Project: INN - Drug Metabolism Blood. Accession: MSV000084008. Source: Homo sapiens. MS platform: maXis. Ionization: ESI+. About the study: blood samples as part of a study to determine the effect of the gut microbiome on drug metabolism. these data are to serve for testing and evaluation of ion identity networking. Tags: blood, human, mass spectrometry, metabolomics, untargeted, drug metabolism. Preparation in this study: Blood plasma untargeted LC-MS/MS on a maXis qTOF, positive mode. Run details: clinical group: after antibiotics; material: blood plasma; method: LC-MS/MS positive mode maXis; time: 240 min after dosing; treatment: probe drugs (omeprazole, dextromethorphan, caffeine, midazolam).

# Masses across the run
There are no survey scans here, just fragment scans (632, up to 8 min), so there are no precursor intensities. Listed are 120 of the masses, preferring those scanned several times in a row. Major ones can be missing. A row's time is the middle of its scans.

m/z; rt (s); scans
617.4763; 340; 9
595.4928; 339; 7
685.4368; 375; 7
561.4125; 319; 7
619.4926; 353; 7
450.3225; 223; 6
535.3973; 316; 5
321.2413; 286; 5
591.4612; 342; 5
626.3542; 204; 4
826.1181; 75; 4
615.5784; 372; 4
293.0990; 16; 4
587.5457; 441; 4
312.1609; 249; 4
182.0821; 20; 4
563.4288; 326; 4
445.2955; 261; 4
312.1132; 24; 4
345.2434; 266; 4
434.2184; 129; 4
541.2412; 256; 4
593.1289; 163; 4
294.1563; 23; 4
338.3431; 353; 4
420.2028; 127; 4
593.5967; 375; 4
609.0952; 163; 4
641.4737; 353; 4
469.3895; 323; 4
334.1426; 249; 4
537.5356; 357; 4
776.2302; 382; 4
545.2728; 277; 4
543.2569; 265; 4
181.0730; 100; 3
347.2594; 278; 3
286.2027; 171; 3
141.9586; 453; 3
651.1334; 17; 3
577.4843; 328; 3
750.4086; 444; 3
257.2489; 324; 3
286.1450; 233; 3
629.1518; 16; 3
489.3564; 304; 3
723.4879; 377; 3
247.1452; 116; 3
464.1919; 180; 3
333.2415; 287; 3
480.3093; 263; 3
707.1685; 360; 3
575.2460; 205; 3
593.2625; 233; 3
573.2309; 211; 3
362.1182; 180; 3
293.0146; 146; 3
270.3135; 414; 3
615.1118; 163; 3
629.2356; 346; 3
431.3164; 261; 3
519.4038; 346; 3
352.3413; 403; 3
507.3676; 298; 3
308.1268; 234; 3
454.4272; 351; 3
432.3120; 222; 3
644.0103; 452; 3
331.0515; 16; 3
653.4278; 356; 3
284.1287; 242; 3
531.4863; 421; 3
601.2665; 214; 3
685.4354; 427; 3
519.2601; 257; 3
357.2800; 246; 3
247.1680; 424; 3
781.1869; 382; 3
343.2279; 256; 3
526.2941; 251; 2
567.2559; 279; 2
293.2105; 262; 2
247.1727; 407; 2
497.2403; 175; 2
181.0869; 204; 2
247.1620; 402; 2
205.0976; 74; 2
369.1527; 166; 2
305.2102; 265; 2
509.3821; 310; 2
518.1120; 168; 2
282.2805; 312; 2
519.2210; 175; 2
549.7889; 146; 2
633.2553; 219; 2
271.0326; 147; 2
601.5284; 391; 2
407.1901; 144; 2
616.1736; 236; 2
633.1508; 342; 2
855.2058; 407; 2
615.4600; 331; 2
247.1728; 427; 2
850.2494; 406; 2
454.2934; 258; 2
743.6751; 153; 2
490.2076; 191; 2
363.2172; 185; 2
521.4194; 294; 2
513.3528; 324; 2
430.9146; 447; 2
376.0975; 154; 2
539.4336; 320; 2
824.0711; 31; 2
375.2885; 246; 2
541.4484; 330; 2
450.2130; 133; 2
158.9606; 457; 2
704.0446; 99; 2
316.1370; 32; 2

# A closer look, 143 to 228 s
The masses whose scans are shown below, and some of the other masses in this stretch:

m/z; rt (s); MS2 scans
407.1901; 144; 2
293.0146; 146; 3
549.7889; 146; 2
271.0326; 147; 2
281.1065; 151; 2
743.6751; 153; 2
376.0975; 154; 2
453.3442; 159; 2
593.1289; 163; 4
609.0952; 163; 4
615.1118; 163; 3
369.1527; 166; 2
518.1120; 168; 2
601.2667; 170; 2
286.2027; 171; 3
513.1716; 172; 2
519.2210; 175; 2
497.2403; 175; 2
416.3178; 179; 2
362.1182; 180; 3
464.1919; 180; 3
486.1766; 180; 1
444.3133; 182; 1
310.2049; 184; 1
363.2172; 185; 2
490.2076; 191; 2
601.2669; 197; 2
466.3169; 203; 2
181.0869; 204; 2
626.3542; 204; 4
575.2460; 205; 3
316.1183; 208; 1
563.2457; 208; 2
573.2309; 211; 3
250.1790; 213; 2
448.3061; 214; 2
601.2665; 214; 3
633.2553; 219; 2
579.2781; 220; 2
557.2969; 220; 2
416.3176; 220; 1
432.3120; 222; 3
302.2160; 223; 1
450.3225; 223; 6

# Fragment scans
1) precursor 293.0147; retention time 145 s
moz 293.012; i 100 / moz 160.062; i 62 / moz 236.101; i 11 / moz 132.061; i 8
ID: [M+Na]+ of C9H10N4O2S2, probably sulfamethizole, Cc1nnc(NS(=O)(=O)c2ccc(N)cc2)s1. Another ion of the same compound would help confirm this.

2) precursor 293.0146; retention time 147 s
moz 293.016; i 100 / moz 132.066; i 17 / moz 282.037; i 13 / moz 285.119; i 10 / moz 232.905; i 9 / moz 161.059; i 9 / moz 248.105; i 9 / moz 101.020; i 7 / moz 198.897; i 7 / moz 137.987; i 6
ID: Ion formula probably C9H10N4NaO2S2+. Another ion of the same compound would help confirm this.

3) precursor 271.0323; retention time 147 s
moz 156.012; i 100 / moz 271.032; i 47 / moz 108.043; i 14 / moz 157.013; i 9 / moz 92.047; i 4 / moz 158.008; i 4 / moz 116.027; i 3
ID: Elutes with scan 1, and the two masses fit one molecule, C9H10N4O2S2, as [M+Na]+ there and [M+H]+ here. Level 2: sulfamethizole | C9H10N4O2S2 | [M+H]+ | Cc1nnc(NS(=O)(=O)c2ccc(N)cc2)s1.
Fragment ions: 116.027 C3H6N3S+ (C6H5NO2S lost); 156.012 C6H6NO2S+ (*S(=O)(=O)c1ccc(N)cc1); 158.008 C6H8NS2+ (C3H3N3O2 lost); 271.032 precursor

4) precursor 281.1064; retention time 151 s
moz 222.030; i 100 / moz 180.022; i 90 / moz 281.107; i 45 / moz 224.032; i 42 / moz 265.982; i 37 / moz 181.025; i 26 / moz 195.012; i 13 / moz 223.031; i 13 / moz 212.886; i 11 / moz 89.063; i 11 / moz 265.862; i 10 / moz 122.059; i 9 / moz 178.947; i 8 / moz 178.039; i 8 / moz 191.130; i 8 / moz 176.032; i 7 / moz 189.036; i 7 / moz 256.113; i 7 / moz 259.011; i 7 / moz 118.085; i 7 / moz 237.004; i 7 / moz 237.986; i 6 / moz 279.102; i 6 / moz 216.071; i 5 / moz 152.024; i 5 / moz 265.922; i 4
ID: Ion formula probably C14H18ClN2O2+.
Fragment ions: 118.085 C5H12NO2+ (C9H6ClN lost); 122.059 C7H8NO+ (C7H10ClNO lost); 180.022 C9H7ClNO+ (C5H11NO lost); 222.030 C11H9ClNO2+ (C3H9N lost)

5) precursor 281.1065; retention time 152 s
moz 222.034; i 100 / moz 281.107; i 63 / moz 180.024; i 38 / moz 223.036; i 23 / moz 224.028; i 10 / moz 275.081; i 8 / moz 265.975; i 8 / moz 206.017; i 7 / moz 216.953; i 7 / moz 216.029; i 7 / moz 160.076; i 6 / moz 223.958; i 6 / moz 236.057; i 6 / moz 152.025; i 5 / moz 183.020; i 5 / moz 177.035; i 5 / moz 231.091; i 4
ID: Ion formula probably C14H18ClN2O2+.
Fragment ions: 152.025 C8H7ClN+ (C6H11NO2 lost); 160.076 C10H10NO+ (C4H8ClNO lost); 183.020 C9H8ClO2+ (C5H10N2 lost); 222.034 C11H9ClNO2+ (C3H9N lost); 281.107 precursor

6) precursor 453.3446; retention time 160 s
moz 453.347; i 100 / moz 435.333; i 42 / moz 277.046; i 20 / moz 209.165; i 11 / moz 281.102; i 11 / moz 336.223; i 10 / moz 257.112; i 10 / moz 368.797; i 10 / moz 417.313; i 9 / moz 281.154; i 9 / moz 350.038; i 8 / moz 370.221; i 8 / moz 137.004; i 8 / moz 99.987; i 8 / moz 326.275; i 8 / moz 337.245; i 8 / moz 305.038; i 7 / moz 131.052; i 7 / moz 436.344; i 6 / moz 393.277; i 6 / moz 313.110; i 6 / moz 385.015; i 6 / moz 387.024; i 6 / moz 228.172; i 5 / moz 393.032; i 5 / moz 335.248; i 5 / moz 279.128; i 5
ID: The ion is C24H45N4O4+. This scan alone may not settle the call.

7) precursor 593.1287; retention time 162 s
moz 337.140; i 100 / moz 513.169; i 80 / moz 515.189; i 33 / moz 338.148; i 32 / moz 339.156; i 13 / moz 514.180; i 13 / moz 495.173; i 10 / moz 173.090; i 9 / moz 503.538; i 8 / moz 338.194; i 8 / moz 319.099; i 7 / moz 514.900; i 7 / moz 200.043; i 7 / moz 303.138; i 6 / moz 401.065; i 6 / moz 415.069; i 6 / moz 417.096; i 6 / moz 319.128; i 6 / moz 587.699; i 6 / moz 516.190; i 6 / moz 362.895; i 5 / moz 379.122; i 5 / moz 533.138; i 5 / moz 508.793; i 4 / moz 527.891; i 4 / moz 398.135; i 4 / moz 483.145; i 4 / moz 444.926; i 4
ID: Ion formula probably C25H30NaO13S+.
Fragment ions: 319.128 C19H20NaO3+; 513.169 C25H30NaO10+ (SO3 lost); 533.138 C22H29O13S+ (C3HNa lost)

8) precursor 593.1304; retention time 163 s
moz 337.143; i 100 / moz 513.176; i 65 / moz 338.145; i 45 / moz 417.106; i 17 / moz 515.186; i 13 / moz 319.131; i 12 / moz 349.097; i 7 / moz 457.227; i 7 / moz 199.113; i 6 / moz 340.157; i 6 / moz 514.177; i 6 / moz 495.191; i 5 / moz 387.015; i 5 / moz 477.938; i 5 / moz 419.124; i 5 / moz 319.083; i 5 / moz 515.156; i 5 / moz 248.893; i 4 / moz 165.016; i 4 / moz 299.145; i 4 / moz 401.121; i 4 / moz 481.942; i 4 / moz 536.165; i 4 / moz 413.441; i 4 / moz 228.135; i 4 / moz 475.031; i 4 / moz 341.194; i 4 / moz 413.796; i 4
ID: Ion formula probably C25H30NaO13S+.
Fragment ions: 475.031 C19H16NaO11S+ (C6H14O2 lost); 513.176 C25H30NaO10+ (SO3 lost); 515.156 C24H28NaO11+ (CH2O2S lost)

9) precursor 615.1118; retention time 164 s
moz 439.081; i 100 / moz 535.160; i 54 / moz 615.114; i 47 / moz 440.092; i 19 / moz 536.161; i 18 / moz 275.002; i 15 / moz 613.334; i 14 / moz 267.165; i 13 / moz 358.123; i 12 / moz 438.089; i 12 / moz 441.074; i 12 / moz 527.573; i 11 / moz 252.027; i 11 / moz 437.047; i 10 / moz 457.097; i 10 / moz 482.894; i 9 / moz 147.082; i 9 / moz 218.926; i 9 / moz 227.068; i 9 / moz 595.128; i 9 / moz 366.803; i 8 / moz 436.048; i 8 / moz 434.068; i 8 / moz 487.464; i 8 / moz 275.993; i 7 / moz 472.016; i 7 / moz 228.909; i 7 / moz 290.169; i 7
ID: Ion formula probably C30H24NaO13+.
Fragment ions: 147.082 C10H11O+; 615.114 precursor

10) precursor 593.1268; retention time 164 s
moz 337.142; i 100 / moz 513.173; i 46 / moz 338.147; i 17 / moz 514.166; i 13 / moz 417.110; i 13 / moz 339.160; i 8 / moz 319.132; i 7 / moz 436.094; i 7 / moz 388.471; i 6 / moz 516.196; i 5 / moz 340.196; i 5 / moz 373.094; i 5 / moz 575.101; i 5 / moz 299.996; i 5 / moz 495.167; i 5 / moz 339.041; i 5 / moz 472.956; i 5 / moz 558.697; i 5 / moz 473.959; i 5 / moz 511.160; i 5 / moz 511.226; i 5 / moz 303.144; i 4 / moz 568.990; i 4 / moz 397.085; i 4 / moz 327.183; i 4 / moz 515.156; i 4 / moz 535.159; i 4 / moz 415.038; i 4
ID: Ion formula probably C25H30NaO13S+. This scan alone may not settle the call.
Fragment ions: 339.041 C11H15O10S+; 495.167 C25H28NaO9+ (H2O4S lost); 511.160 C25H28NaO10+ (H2O3S lost); 513.173 C25H30NaO10+ (SO3 lost)

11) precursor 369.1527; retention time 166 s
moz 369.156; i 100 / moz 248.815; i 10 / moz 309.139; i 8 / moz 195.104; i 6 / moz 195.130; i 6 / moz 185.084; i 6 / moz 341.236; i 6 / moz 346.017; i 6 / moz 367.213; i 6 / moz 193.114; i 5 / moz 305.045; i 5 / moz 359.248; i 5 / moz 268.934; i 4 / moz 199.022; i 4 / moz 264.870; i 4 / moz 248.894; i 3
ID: Ion formula probably C16H26NaO8+. This scan alone may not settle the call.

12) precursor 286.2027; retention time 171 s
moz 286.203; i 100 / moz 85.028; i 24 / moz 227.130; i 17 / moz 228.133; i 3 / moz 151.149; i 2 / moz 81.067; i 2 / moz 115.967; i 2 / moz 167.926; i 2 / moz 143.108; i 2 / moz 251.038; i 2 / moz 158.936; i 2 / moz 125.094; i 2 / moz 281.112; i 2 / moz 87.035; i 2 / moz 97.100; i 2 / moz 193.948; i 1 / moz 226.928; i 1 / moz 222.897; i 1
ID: C15H27NO4, [M+H]+: CAR 8:1 or an isomer (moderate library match).
Fragment ions: 85.028 C4H5O2+; 97.100 C7H13+ (C8H15NO4 lost); 125.094 C8H13O+ (C7H15NO3 lost); 143.108 C8H15O2+ (C7H13NO2 lost); 227.130 C12H19O4+ (C3H9N lost); 286.203 precursor

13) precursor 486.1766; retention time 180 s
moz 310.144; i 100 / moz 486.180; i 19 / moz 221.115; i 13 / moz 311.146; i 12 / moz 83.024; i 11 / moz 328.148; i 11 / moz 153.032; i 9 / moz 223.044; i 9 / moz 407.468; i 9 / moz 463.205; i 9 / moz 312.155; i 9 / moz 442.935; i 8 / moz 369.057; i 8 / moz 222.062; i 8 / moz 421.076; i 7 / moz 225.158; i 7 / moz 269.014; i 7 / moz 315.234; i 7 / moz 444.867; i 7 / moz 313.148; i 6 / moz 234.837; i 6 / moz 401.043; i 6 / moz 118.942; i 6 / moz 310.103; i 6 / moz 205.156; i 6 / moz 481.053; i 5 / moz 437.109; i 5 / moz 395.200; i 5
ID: C23H29NNaO9+; most likely C23H29NO9 as [M+Na]+. No structure assigned. Likely class: Organooxygen compounds. Another ion of the same compound would help confirm this.
Fragment ions: 205.156 C12H22NaO+; 222.062 C7H12NO7+; 310.103 C16H17NNaO4+ (C7H12O5 lost); 312.155 C17H23NNaO3+ (C6H6O6 lost); 369.057 C17H14NaO8+ (C6H15NO lost)

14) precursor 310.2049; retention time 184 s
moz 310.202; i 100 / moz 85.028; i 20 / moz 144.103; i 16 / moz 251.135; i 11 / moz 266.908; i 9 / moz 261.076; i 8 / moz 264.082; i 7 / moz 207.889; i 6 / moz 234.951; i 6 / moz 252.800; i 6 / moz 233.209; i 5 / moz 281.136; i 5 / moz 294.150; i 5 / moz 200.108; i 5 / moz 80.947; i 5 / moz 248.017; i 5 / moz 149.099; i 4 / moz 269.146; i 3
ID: Ion formula probably C17H28NO4+. This scan alone may not settle the call.

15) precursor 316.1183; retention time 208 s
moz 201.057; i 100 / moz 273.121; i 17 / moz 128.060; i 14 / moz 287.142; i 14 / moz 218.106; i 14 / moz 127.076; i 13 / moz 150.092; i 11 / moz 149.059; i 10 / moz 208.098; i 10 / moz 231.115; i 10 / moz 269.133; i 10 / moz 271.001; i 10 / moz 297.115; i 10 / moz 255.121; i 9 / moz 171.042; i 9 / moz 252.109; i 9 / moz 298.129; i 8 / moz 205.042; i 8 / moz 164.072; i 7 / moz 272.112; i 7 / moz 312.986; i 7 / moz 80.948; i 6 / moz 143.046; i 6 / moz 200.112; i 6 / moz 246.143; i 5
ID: Ion formula probably C17H18NO5+. This scan alone may not settle the call.
Fragment ions: 127.076 C7H11O2+ (C10H7NO3 lost); 149.059 C9H9O2+ (C8H9NO3 lost); 150.092 C9H12NO+ (C8H6O4 lost); 164.072 C9H10NO2+ (C8H8O3 lost); 171.042 C11H7O2+ (C6H11NO3 lost); 208.098 C11H14NO3+ (C6H4O2 lost)

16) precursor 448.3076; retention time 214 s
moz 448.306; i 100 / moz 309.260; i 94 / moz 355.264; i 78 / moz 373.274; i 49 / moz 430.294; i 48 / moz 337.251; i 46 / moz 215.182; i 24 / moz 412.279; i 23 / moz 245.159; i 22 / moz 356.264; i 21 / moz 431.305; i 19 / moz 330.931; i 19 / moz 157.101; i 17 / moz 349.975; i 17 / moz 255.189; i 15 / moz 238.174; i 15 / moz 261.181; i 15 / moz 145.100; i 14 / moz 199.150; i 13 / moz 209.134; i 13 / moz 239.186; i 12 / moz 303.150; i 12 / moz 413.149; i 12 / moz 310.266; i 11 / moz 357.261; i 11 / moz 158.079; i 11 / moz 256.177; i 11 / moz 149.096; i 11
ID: The ion is C26H42NO5+. Likely class: Steroids and steroid derivatives.
Possible structures for C26H41NO5 [M+H]+ (probability): CC(CCC(=O)NCC(=O)O)C1CCC2C3CCC4CC(O)CCC4(C)C3CC(=O)C12C (in silico) (5%); 7-oxo-glycolithocholate, CC(CCC(=O)NCC(=O)O)C1CCC2C3C(=O)CC4CC(O)CCC4(C)C3CCC12C (5%); something else (90%)
Fragment ions: 145.100 C11H13+; 149.096 C10H13O+; 157.101 C12H13+; 158.079 C7H12NO3+; 199.150 C15H19+; 209.134 C16H17+; 215.182 C16H23+; 309.260 C23H33+ (C3H9NO5 lost); 337.251 C24H33O+; 355.264 C24H35O2+ (C2H7NO3 lost); 357.261 C20H37O5+ (C6H5N lost); 373.274 C24H37O3+ (C2H5NO2 lost); 430.294 C26H40NO4+ (H2O lost); 448.306 precursor

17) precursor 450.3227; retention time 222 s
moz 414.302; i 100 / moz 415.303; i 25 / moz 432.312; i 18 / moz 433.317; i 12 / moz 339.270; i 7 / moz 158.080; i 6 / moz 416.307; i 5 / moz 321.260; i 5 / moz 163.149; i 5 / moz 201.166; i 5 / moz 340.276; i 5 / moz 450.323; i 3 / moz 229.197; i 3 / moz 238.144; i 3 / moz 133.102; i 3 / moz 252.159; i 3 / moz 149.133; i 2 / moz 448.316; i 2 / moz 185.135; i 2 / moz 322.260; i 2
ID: C26H43NO5, [M+H]+: Glycoursodeoxycholic acid or an isomer (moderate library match). CC(CCC(=O)NCC(=O)O)C1CCC2C3C(O)CC4CC(O)CCC4(C)C3CCC12C The isomer Glycohyodeoxycholic acid (CC(CCC(=O)NCC(=O)O)C1CCC2C3CC(O)C4CC(O)CCC4(C)C3CCC12C) fits about as well.
Fragment ions: 158.080 C7H12NO3+; 238.144 C13H20NO3+; 339.270 C24H35O+; 414.302 C26H40NO3+ (2 H2O lost); 432.312 C26H42NO4+ (H2O lost)

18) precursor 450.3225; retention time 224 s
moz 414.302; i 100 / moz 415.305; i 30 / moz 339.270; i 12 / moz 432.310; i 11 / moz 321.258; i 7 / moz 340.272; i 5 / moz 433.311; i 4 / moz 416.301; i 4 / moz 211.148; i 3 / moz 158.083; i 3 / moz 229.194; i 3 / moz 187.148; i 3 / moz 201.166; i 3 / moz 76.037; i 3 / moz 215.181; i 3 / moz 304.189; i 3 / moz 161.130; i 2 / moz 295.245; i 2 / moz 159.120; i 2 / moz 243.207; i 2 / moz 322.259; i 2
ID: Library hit: Glycoursodeoxycholic acid; C26H43NO5; [M+H]+; CC(CCC(=O)NCC(=O)O)C1CCC2C3C(O)CC4CC(O)CCC4(C)C3CCC12C. Alternative with the same formula: glycodeoxycholic acid (CC(CCC(=O)NCC(=O)O)C1CCC2C3CCC4CC(O)CCC4(C)C3CC(O)C12C).
Fragment ions: 187.148 C14H19+; 201.166 C15H21+; 211.148 C16H19+; 215.181 C16H23+; 229.194 C17H25+; 304.189 C18H26NO3+ (C8H18O2 lost); 321.258 C24H33+; 339.270 C24H35O+; 414.302 C26H40NO3+ (2 H2O lost); 432.310 C26H42NO4+ (H2O lost)

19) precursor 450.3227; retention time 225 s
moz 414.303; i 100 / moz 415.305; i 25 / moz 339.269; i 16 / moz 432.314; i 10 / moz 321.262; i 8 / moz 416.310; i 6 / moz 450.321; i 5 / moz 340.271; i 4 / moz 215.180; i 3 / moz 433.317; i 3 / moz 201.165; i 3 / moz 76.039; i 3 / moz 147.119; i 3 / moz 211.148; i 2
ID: Glycoursodeoxycholic acid, CC(CCC(=O)NCC(=O)O)C1CCC2C3C(O)CC4CC(O)CCC4(C)C3CCC12C or a close isomer (C26H43NO5, [M+H]+). Likely class: Steroids and steroid derivatives.
Fragment ions: 321.262 C17H37O5+ (C9H7N lost); 339.269 C24H35O+; 414.303 C26H40NO3+ (2 H2O lost); 432.314 C26H42NO4+ (H2O lost); 450.321 precursor

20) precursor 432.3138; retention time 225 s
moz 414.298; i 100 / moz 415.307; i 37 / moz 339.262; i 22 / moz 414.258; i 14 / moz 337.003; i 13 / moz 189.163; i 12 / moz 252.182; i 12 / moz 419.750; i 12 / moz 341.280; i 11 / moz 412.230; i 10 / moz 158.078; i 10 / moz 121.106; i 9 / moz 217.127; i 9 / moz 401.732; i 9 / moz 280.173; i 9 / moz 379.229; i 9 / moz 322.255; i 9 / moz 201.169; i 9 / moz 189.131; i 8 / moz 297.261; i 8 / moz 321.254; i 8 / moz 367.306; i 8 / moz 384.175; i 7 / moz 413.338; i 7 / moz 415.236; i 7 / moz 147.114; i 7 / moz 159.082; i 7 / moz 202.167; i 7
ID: Elutes with scan 18, and the two masses fit one molecule, C26H43NO5, as [M+H]+ there and [M+H-H2O]+ here. The ion is then C26H42NO4+.
Fragment ions: 159.082 C11H11O+; 189.163 C14H21+; 321.254 C24H33+; 322.255 C23H32N+; 341.280 C24H37O+ (C2H5NO3 lost); 414.298 C26H40NO3+ (H2O lost)

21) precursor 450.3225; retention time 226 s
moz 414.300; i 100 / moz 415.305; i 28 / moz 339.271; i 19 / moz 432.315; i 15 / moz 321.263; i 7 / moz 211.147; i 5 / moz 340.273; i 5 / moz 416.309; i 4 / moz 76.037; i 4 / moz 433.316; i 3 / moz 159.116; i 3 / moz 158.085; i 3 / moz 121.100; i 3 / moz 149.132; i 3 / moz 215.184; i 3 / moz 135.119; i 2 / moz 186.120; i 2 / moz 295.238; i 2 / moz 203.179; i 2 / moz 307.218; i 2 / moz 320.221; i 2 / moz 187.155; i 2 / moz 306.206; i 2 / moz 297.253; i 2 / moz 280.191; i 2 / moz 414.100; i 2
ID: C26H43NO5, [M+H]+: Glycoursodeoxycholic acid or an isomer (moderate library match). CC(CCC(=O)NCC(=O)O)C1CCC2C3C(O)CC4CC(O)CCC4(C)C3CCC12C The spectrum does not separate it from Glycohyodeoxycholic acid (CC(CCC(=O)NCC(=O)O)C1CCC2C3CC(O)C4CC(O)CCC4(C)C3CCC12C). Belongs to Lipids and lipid-like molecules > Steroids and steroid derivatives.
Fragment ions: 76.037 C2H6NO2+; 321.263 C17H37O5+ (C9H7N lost); 339.271 C24H35O+; 414.300 C26H40NO3+ (2 H2O lost); 432.315 C26H42NO4+ (H2O lost)

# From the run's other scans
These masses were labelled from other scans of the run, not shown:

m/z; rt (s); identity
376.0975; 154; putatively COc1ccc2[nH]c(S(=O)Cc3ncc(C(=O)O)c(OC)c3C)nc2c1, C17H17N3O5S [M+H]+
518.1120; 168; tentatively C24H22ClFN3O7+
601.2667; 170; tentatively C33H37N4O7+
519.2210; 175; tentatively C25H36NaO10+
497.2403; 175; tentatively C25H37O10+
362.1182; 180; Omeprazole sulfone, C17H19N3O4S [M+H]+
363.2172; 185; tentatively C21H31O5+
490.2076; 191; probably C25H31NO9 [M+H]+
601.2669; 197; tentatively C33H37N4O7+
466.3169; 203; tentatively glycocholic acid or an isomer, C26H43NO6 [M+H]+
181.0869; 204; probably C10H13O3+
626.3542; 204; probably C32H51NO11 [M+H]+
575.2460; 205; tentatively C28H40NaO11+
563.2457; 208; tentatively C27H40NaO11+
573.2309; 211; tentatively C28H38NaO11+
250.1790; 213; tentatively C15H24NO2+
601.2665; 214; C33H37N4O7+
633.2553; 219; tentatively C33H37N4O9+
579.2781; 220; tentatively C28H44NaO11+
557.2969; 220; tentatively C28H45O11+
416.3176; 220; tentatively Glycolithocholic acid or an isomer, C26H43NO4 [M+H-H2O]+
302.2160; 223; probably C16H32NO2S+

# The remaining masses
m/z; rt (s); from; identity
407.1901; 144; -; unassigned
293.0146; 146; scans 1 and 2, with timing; probably [M+Na]+ of the molecule that gives 271.0326 (putatively sulfamethizole), often an added standard
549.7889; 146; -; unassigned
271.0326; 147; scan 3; putatively sulfamethizole, C9H10N4O2S2 [M+H]+, often an added standard
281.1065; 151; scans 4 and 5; tentatively C14H18ClN2O2+
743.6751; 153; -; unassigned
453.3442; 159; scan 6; probably C24H45N4O4+
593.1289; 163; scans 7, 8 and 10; tentatively C25H30NaO13S+
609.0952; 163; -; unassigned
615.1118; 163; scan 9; tentatively C30H24NaO13+
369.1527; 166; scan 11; tentatively C16H26NaO8+
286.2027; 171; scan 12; tentatively CAR 8:1 or an isomer, C15H27NO4 [M+H]+
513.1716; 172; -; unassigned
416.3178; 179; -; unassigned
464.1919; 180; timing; probably [M+H]+ of the molecule that gives 486.1766 (C23H29NO9)
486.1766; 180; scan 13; probably C23H29NO9 [M+Na]+
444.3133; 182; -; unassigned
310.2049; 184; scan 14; tentatively C17H28NO4+
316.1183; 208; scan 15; tentatively C17H18NO5+
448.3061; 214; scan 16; C26H42NO5+
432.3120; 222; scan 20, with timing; probably [M+H-H2O]+ of the molecule that gives 450.3225 (putatively Glycoursodeoxycholic acid or an isomer)
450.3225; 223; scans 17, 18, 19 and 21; putatively Glycoursodeoxycholic acid or an isomer, C26H43NO5 [M+H]+

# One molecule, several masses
- At 147 s, 2 masses probably come from one molecule, putatively sulfamethizole (C9H10N4O2S2), often an added standard: 271.0326 [M+H]+ and 293.0146 [M+Na]+.
- At 180 s, 2 masses probably come from one molecule, C23H29NO9: 486.1766 [M+Na]+ and 464.1919 [M+H]+.
- At 223 s, 2 masses probably come from one molecule, putatively Glycoursodeoxycholic acid or an isomer (C26H43NO5): 450.3225 [M+H]+ and 432.3120 [M+H-H2O]+.